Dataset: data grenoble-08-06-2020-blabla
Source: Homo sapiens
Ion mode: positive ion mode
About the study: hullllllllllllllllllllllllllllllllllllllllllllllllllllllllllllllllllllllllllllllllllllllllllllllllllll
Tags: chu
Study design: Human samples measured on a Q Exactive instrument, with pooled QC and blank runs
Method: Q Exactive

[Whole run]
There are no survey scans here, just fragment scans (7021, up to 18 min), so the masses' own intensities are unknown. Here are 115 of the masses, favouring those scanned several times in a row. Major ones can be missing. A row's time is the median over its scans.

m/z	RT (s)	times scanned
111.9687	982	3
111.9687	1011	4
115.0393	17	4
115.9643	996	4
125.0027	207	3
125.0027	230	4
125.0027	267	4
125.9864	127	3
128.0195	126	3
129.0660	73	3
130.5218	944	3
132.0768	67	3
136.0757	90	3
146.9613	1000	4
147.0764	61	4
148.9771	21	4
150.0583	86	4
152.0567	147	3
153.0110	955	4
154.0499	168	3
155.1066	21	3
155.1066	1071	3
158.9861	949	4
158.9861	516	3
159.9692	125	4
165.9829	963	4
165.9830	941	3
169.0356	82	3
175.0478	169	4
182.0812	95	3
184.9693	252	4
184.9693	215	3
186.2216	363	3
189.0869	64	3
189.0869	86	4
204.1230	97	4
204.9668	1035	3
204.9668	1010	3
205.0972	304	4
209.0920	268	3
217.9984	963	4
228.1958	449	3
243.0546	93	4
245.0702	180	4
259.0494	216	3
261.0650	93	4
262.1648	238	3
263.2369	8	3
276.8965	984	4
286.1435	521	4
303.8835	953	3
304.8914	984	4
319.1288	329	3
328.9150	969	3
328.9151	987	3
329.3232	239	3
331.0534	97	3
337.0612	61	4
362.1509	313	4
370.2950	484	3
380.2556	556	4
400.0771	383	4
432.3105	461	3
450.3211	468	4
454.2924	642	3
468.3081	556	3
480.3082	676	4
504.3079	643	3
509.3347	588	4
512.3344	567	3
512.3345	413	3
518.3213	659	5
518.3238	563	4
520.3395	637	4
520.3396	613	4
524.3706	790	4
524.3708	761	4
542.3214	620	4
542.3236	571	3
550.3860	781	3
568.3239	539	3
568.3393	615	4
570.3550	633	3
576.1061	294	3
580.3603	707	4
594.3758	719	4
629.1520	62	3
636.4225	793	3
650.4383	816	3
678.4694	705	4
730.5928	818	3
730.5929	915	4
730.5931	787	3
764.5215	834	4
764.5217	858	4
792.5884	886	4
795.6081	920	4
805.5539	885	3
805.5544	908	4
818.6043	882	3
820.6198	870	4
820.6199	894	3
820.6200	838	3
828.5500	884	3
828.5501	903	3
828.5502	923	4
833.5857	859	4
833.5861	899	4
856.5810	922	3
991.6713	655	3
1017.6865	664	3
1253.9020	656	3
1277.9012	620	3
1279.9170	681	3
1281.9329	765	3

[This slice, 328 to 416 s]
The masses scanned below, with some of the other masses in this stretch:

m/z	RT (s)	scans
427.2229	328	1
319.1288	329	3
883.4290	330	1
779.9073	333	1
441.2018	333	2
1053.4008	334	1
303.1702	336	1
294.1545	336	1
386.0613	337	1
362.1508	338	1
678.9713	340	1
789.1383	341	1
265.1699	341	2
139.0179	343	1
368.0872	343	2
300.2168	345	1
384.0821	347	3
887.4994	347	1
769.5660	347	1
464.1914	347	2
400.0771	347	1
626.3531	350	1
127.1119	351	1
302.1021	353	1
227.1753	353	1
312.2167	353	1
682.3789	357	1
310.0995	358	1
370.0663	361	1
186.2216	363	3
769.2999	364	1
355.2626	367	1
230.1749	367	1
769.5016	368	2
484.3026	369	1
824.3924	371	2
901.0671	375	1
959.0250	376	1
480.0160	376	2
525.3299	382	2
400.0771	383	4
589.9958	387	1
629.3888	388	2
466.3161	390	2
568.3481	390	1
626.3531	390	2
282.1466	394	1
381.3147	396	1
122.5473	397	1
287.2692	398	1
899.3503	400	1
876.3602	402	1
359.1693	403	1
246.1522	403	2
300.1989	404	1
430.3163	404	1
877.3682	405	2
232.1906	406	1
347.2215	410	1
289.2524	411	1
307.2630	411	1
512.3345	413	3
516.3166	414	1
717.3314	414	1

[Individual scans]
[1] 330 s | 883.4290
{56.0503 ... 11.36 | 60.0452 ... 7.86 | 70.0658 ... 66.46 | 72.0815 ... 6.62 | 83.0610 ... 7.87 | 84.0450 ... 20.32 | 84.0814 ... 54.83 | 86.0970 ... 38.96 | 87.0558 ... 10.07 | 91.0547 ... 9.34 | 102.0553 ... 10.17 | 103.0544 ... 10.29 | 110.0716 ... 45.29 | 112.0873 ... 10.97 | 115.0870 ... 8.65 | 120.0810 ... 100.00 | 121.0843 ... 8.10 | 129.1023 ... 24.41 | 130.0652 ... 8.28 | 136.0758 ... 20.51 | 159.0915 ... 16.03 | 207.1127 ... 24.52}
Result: Fragments with one fitting formula: 136.0758 C8H10NO+, 130.0652 C9H8N+, 129.1023 C6H13N2O+, 120.0810 C8H10N+, 115.0870 C5H11N2O+, 112.0873 C5H10N3+, 110.0716 C5H8N3+, 103.0544 C8H7+, 102.0553 C4H8NO2+, 91.0547 C7H7+, 87.0558 C3H7N2O+, 86.0970 C5H12N+, 84.0814 C5H10N+, 84.0450 C4H6NO+, 83.0610 C4H7N2+, 70.0658 C4H8N+.

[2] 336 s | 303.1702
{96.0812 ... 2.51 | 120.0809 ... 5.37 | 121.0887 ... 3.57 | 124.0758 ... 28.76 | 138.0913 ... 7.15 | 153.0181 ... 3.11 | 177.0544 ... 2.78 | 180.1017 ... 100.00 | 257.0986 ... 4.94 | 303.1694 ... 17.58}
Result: Tentative composition C17H23N2O3+.
Assigned peaks:
120.0809 C8H10N+
124.0758 C7H10NO+
138.0913 C8H12NO+
180.1017 C10H14NO2+
303.1694 C17H23N2O3+ precursor

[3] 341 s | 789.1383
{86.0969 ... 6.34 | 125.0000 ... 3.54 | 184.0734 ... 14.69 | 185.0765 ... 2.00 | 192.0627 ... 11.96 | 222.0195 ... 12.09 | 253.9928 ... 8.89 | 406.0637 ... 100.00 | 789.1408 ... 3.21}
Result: Composition C32H30F4N6NaO8S2+; not identified further. Likely class: Benzimidazoles.
Assigned peaks:
86.0969 C5H12N+
789.1408 C32H30F4N6NaO8S2+ precursor

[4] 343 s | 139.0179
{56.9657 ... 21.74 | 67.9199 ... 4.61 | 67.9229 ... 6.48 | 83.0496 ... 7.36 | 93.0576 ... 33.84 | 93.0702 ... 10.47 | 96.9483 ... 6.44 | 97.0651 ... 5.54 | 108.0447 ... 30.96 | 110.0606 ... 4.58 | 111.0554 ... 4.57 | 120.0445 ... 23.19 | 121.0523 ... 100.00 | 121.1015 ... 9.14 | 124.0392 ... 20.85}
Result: Not annotated.

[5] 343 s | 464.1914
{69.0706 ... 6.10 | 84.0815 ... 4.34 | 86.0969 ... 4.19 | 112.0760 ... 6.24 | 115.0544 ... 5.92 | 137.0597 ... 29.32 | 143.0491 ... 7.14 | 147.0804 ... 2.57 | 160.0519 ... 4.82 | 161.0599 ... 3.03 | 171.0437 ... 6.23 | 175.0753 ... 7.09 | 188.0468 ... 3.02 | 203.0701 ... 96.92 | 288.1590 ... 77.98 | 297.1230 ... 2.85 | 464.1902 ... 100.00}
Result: Composition C23H30NO9+; not identified further.
Assigned peaks:
69.0706 C5H9+
84.0815 C5H10N+
86.0969 C5H12N+
112.0760 C6H10NO+
115.0544 C9H7+
137.0597 C8H9O2+
143.0491 C10H7O+
171.0437 C11H7O2+
175.0753 C11H11O2+
203.0701 C12H11O3+
464.1902 C23H30NO9+ precursor

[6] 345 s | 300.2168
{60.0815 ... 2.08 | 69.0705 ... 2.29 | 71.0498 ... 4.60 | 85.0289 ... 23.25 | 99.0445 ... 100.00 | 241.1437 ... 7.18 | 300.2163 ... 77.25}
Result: Composition C16H30NO4+; not identified further. Likely class: Fatty Acyls.
Assigned peaks:
71.0498 C4H7O+
85.0289 C4H5O2+
99.0445 C5H7O2+
241.1437 C13H21O4+
300.2163 C16H30NO4+ precursor
Candidates for C16H30NO4 [M]+, with the chance of each:
[4-carboxy-3-[(E)-oct-2-enoyl]oxybutyl]-trimethylazanium, CCCCCC=CC(=O)OC(CC[N+](C)(C)C)CC(=O)O: 0.24
not listed: 0.76

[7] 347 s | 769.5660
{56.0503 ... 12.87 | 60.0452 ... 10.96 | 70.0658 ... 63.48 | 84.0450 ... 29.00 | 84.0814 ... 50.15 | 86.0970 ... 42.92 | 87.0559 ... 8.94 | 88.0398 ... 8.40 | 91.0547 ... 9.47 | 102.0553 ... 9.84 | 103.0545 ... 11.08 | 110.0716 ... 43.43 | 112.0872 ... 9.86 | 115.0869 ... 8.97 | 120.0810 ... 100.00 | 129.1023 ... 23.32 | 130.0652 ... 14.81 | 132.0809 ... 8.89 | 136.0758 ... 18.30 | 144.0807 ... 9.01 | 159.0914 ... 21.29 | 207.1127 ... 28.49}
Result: Fragments with one fitting formula: 136.0758 C8H10NO+, 132.0809 C9H10N+, 130.0652 C9H8N+, 129.1023 C6H13N2O+, 120.0810 C8H10N+, 115.0869 C5H11N2O+, 112.0872 C5H10N3+, 110.0716 C5H8N3+, 103.0545 C8H7+, 102.0553 C4H8NO2+, 91.0547 C7H7+, 88.0398 C3H6NO2+, 87.0559 C3H7N2O+, 86.0970 C5H12N+, 84.0814 C5H10N+, 84.0450 C4H6NO+, 70.0658 C4H8N+.

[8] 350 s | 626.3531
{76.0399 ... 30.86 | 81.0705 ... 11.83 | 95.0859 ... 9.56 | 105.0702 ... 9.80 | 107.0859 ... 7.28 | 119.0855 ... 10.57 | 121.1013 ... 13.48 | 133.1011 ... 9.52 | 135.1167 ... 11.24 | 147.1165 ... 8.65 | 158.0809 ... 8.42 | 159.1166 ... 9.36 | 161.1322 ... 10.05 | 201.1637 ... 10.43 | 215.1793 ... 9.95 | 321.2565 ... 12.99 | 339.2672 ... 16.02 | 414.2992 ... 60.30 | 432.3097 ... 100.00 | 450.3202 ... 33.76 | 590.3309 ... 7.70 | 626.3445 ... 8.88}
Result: Ion C32H52NO11+, likely [M+H]+ of C32H51NO11; structure open.
Assigned peaks:
76.0399 C2H6NO2+
81.0705 C6H9+
95.0859 C7H11+
105.0702 C8H9+
107.0859 C8H11+
119.0855 C9H11+
121.1013 C9H13+
133.1011 C10H13+
135.1167 C10H15+
147.1165 C11H15+
158.0809 C7H12NO3+
159.1166 C12H15+
161.1322 C12H17+
201.1637 C15H21+
215.1793 C16H23+
Candidates for C32H51NO11 [M+H]+, with the chance of each:
Glycochenodeoxycholic acid 3-glucuronide, CC(CCC(=O)NCC(=O)O)C1CCC2C3C(O)CC4CC(OC5OC(C(=O)O)C(O)C(O)C5O)CCC4(C)C3CCC12C: 0.17
CC(CCC(=O)NCC(=O)O)C1CCC2C3CCC4CC(OC5OC(C(=O)O)C(O)C(O)C5O)CCC4(C)C3CC(O)C12C (in silico): 0.12
not listed: 0.71

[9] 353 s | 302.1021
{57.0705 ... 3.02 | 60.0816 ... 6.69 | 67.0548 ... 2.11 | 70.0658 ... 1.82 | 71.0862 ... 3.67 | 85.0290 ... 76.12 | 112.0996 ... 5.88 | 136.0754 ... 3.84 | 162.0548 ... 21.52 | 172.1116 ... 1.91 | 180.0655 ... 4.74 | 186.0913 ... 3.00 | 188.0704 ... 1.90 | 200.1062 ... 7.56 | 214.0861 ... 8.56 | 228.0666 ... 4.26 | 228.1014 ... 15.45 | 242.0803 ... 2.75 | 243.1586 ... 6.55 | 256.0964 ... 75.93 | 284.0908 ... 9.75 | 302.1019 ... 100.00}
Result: Composition C16H16NO5+; not identified further.
Assigned peaks:
85.0290 C4H5O2+
136.0754 C8H10NO+
162.0548 C9H8NO2+
180.0655 C9H10NO3+
214.0861 C13H12NO2+
228.0666 C13H10NO3+
302.1019 C16H16NO5+ precursor

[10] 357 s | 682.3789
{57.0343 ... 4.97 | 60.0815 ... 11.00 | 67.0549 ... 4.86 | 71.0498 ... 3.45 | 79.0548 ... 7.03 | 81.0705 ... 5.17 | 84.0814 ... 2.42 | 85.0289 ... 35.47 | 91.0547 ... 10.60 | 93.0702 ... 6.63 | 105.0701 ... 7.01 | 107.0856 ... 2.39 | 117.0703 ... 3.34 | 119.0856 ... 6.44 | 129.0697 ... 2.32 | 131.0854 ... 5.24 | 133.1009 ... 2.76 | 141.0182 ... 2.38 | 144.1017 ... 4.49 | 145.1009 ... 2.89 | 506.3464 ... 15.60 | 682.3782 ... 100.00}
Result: Ion C35H56NO12+, likely [M+H]+ of C35H55NO12; structure open.
Assigned peaks:
57.0343 C3H5O+
60.0815 C3H10N+
67.0549 C5H7+
71.0498 C4H7O+
79.0548 C6H7+
81.0705 C6H9+
84.0814 C5H10N+
85.0289 C4H5O2+
91.0547 C7H7+
93.0702 C7H9+
105.0701 C8H9+
107.0856 C8H11+
117.0703 C9H9+
119.0856 C9H11+
129.0697 C10H9+
131.0854 C10H11+
133.1009 C10H13+
141.0182 C6H5O4+
144.1017 C7H14NO2+
145.1009 C11H13+
682.3782 C35H56NO12+ precursor

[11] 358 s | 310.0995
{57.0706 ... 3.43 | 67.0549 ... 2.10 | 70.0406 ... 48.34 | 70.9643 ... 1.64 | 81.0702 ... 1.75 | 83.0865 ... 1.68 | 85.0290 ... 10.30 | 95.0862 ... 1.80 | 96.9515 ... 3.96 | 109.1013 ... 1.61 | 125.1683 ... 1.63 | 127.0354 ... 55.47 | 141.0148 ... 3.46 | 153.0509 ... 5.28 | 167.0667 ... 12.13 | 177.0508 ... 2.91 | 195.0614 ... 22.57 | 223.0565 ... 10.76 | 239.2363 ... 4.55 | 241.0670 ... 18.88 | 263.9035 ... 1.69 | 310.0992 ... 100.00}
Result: Ion C14H14F2N3O3+, likely [M+H]+ of C14H13F2N3O3; structure open.
Assigned peaks:
57.0706 C4H9+
85.0290 C4H5O2+
127.0354 C7H5F2+
153.0509 C9H7F2+
167.0667 C10H9F2+
177.0508 C11H7F2+
195.0614 C11H9F2O+
223.0565 C12H9F2O2+
241.0670 C12H11F2O3+
310.0992 C14H14F2N3O3+ precursor
Candidates for C14H13F2N3O3 [M+H]+, with the chance of each:
O=C(O)C1COC(Cn2cncn2)(c2ccc(F)cc2F)C1 (in silico): 0.19
O=C(O)C1(C(O)(Cn2cncn2)c2ccc(F)cc2F)CC1: 0.05
not listed: 0.76

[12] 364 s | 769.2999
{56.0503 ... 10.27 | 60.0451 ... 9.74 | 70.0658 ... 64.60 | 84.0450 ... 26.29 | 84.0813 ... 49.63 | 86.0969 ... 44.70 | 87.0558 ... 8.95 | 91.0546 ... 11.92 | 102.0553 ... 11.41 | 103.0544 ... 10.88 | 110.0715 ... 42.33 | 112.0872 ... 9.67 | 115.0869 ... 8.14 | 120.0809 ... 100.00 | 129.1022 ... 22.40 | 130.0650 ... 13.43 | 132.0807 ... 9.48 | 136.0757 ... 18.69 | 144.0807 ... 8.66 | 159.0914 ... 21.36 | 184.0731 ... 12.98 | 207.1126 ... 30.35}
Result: Fragments with one fitting formula: 136.0757 C8H10NO+, 132.0807 C9H10N+, 130.0650 C9H8N+, 129.1022 C6H13N2O+, 120.0809 C8H10N+, 115.0869 C5H11N2O+, 112.0872 C5H10N3+, 110.0715 C5H8N3+, 103.0544 C8H7+, 102.0553 C4H8NO2+, 91.0546 C7H7+, 87.0558 C3H7N2O+, 86.0969 C5H12N+, 84.0813 C5H10N+, 84.0450 C4H6NO+, 70.0658 C4H8N+, 60.0451 C2H6NO+.

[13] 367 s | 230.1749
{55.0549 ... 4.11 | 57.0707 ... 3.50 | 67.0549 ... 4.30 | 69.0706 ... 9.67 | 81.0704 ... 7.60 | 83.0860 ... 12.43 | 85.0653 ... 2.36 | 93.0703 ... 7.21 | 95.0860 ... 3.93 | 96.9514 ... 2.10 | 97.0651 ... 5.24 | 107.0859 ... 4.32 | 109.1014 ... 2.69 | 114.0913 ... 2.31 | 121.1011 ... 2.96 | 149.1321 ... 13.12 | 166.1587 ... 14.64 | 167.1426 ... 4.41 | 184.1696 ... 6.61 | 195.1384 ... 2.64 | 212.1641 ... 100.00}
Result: Ion C12H24NO3+, likely [M+H]+ of C12H23NO3; structure open.

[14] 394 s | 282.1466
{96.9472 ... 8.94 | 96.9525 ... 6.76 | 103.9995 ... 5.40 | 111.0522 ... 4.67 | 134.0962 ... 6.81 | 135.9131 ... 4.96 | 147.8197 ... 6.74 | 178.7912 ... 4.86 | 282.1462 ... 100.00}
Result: Composition C13H25KNO3+; not identified further. Another ion of the same compound would help confirm this.

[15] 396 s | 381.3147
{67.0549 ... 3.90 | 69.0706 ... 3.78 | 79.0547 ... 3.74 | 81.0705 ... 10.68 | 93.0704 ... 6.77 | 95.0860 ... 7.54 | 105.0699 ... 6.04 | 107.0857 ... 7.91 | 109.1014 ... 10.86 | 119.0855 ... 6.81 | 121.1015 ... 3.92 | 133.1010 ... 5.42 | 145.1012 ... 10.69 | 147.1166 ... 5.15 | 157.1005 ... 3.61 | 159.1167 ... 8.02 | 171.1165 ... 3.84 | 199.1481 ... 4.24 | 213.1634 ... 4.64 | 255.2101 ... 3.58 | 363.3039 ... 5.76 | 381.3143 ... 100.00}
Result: Composition C27H41O+; not identified further. Possibly formed in the source.
Assigned peaks:
67.0549 C5H7+
69.0706 C5H9+
79.0547 C6H7+
81.0705 C6H9+
93.0704 C7H9+
95.0860 C7H11+
105.0699 C8H9+
107.0857 C8H11+
109.1014 C8H13+
119.0855 C9H11+
121.1015 C9H13+
133.1010 C10H13+
145.1012 C11H13+
147.1166 C11H15+
159.1167 C12H15+
171.1165 C13H15+
199.1481 C15H19+
213.1634 C16H21+
381.3143 C27H41O+ precursor

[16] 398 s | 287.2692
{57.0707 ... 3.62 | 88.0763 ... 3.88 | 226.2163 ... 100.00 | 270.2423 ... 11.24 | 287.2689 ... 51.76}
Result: Ion C16H35N2O2+, likely [M+H]+ of C16H34N2O2; structure open.
Assigned peaks:
226.2163 C14H28NO+
287.2689 C16H35N2O2+ precursor
Candidates for C16H34N2O2 [M+H]+, with the chance of each:
N-[2-(2-hydroxyethylamino)ethyl]dodecanamide, CCCCCCCCCCCC(=O)NCCNCCO: 0.46
not listed: 0.54

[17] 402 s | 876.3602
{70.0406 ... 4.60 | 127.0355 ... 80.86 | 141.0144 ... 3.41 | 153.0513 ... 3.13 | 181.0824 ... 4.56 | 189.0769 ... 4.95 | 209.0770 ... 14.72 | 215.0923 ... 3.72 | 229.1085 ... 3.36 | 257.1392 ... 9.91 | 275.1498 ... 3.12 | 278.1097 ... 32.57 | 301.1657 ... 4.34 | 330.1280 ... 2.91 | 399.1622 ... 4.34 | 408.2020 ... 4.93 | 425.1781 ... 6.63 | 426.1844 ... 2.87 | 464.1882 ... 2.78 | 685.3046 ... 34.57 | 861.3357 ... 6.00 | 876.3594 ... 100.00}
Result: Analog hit: Posaconazole | CCC(C(C)O)n1ncn(-c2ccc(N3CCN(c4ccc(OCC5COC(Cn6cncn6)(c6ccc(F)cc6F)C5)cc4)CC3)cc2)c1=O | [M]+ | delta +176.0321 | +C6H8O6. That gives C43H50F2N8O10+. The link is tentative.
Assigned peaks:
257.1392 C13H21O5+
275.1498 C13H23O6+
876.3594 C43H50F2N8O10+ precursor

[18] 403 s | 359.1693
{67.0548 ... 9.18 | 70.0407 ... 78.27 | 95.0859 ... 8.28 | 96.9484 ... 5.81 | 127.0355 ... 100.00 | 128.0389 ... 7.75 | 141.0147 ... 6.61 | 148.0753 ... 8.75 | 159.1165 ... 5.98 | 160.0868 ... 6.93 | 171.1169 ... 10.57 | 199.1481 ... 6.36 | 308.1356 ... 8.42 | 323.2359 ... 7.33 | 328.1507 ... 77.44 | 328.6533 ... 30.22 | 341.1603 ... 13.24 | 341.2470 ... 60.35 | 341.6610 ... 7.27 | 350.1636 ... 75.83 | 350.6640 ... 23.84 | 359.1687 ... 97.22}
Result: Mass differences fit H2O to 341.1603. Fragments with one fitting formula: 171.1169 C13H15+, 95.0859 C7H11+, 70.0407 C2H4N3+, 67.0548 C5H7+.

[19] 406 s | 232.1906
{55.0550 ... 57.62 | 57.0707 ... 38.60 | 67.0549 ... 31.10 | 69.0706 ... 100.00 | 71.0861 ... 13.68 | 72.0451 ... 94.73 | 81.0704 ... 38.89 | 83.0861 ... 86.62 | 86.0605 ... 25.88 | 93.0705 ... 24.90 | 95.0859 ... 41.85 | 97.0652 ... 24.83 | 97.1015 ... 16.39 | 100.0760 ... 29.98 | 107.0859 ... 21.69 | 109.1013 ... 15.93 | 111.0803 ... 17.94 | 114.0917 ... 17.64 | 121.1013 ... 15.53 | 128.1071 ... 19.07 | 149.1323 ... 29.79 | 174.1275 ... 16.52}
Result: Ion C12H26NO3+, likely [M+H]+ of C12H25NO3; structure open.
Assigned peaks:
55.0550 C4H7+
57.0707 C4H9+
67.0549 C5H7+
69.0706 C5H9+
71.0861 C5H11+
72.0451 C3H6NO+
81.0704 C6H9+
83.0861 C6H11+
86.0605 C4H8NO+
93.0705 C7H9+
95.0859 C7H11+
97.0652 C6H9O+
97.1015 C7H13+
100.0760 C5H10NO+
107.0859 C8H11+
109.1013 C8H13+
111.0803 C7H11O+
114.0917 C6H12NO+
121.1013 C9H13+
128.1071 C7H14NO+
149.1323 C11H17+

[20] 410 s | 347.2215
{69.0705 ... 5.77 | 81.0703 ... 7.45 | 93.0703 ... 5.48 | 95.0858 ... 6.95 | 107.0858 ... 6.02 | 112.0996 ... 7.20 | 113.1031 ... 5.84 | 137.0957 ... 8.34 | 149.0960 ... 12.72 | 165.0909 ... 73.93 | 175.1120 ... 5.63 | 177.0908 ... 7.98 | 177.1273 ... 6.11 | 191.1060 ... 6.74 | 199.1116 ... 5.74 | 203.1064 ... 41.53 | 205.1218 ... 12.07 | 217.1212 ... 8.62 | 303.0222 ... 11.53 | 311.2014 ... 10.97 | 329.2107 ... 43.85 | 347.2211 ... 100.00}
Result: Ion C21H31O4+, likely [M+H]+ of C21H30O4; structure open.
Assigned peaks:
69.0705 C5H9+
81.0703 C6H9+
93.0703 C7H9+
95.0858 C7H11+
107.0858 C8H11+
137.0957 C9H13O+
149.0960 C10H13O+
165.0909 C10H13O2+
175.1120 C12H15O+
177.0908 C11H13O2+
177.1273 C12H17O+
199.1116 C14H15O+
203.1064 C13H15O2+
311.2014 C21H27O2+
347.2211 C21H31O4+ precursor
Candidates for C21H30O4 [M+H]+, with the chance of each:
Cc1c(C)c2c(c(C)c1O)C=CC(C)(CCCC(C)CCC(=O)O)O2 (in silico): 0.13
not listed: 0.87

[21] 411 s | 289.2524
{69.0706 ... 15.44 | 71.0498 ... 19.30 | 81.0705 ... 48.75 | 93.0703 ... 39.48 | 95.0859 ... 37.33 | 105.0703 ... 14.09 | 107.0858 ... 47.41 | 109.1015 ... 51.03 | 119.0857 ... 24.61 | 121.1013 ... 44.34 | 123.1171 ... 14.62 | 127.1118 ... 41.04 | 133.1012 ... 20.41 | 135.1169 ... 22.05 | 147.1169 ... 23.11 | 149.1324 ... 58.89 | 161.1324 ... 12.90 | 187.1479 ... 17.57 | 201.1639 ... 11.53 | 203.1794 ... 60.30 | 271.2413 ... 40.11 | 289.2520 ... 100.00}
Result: Composition C20H33O+; not identified further.
Assigned peaks:
69.0706 C5H9+
71.0498 C4H7O+
81.0705 C6H9+
93.0703 C7H9+
95.0859 C7H11+
105.0703 C8H9+
107.0858 C8H11+
109.1015 C8H13+
119.0857 C9H11+
121.1013 C9H13+
123.1171 C9H15+
127.1118 C8H15O+
133.1012 C10H13+
135.1169 C10H15+
147.1169 C11H15+
149.1324 C11H17+
161.1324 C12H17+
187.1479 C14H19+
201.1639 C15H21+
203.1794 C15H23+
289.2520 C20H33O+ precursor

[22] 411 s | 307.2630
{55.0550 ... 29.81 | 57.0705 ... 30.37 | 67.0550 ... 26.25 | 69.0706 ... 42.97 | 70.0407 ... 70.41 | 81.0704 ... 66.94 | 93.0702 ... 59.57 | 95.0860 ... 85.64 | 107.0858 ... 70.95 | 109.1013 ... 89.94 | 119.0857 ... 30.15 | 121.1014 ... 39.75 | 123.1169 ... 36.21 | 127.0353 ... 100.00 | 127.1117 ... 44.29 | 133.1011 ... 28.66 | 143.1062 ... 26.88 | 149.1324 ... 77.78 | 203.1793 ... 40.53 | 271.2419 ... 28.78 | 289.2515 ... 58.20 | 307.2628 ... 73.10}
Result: Ion C20H35O2+, likely [M+H]+ of C20H34O2; structure open.
Assigned peaks:
55.0550 C4H7+
57.0705 C4H9+
67.0550 C5H7+
69.0706 C5H9+
81.0704 C6H9+
93.0702 C7H9+
95.0860 C7H11+
107.0858 C8H11+
109.1013 C8H13+
119.0857 C9H11+
121.1014 C9H13+
123.1169 C9H15+
127.1117 C8H15O+
133.1011 C10H13+
143.1062 C8H15O2+
149.1324 C11H17+
203.1793 C15H23+
307.2628 C20H35O2+ precursor

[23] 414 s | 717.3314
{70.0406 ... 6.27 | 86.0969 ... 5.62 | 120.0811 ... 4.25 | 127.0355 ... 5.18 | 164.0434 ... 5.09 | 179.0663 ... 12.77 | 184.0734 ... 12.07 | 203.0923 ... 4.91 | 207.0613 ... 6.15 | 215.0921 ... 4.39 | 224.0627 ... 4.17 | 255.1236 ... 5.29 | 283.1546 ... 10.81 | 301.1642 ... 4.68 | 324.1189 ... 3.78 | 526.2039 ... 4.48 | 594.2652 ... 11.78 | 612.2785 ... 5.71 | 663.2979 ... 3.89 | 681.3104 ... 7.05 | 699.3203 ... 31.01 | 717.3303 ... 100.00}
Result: Fragments with one fitting formula: 120.0811 C8H10N+, 86.0969 C5H12N+, 70.0406 C2H4N3+.

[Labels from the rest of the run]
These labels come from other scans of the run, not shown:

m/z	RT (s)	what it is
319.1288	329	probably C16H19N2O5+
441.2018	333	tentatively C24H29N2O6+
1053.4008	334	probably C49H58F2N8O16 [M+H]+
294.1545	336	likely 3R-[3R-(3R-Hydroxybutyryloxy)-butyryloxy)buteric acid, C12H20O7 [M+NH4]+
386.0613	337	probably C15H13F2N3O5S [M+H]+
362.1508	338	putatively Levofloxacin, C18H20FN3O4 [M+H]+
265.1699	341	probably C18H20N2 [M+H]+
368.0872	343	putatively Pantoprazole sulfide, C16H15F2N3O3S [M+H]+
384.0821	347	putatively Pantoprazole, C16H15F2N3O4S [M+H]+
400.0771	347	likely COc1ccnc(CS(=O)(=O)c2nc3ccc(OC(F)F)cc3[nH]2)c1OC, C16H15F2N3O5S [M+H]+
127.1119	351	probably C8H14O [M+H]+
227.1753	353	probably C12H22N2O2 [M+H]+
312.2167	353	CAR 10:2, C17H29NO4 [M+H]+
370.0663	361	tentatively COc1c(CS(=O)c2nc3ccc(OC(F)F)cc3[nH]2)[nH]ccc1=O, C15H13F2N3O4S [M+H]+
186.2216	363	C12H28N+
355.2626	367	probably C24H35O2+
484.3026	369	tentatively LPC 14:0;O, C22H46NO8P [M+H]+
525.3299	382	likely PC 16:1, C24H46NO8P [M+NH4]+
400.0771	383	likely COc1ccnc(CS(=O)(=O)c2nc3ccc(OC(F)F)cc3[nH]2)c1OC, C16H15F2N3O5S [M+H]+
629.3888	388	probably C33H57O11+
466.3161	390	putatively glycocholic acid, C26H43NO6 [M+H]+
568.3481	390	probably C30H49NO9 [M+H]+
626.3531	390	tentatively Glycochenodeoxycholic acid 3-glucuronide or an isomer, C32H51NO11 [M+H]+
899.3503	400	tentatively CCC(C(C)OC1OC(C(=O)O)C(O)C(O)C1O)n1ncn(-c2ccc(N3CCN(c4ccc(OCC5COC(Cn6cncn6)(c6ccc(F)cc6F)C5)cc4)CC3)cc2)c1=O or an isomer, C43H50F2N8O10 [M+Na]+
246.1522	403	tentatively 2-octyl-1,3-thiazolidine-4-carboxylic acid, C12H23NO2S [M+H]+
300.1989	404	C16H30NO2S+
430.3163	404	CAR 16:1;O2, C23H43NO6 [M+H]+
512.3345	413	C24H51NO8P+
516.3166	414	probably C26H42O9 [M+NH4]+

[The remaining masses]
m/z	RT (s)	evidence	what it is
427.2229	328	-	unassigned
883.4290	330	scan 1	unassigned
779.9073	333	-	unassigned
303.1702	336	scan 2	tentatively C17H23N2O3+
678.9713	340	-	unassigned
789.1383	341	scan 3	C32H30F4N6NaO8S2+
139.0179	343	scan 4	unassigned
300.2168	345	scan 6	C16H30NO4+
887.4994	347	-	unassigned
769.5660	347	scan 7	unassigned
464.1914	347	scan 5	C23H30NO9+
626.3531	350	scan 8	probably C32H51NO11 [M+H]+
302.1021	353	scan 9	C16H16NO5+
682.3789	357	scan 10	probably C35H55NO12 [M+H]+
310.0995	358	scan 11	probably C14H13F2N3O3 [M+H]+
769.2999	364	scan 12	unassigned
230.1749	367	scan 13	probably C12H23NO3 [M+H]+
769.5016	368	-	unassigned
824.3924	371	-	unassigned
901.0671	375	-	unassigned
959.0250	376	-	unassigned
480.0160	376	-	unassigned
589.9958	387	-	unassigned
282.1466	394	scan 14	probably C13H25KNO3+
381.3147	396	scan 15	C27H41O+
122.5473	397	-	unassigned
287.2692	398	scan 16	probably C16H34N2O2 [M+H]+
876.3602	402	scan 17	C43H50F2N8O10+
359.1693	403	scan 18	unassigned
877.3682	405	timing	probably [M+H]+ of the molecule that gives 899.3503 (C43H50F2N8O10)
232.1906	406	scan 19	probably C12H25NO3 [M+H]+
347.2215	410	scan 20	probably C21H30O4 [M+H]+
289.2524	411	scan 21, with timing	probably [M+H-H2O]+ of the molecule that gives 307.2630 (C20H34O2)
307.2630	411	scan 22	probably C20H34O2 [M+H]+
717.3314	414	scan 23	unassigned

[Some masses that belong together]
- At 400 s, 2 masses probably come from one molecule, tentatively CCC(C(C)OC1OC(C(=O)O)C(O)C(O)C1O)n1ncn(-c2ccc(N3CCN(c4ccc(OCC5COC(Cn6cncn6)(c6ccc(F)cc6F)C5)cc4)CC3)cc2)c1=O or an isomer (C43H50F2N8O10): 899.3503 [M+Na]+ and 877.3682 [M+H]+.
- At 411 s, 2 masses probably come from one molecule, C20H34O2: 307.2630 [M+H]+ and 289.2524 [M+H-H2O]+.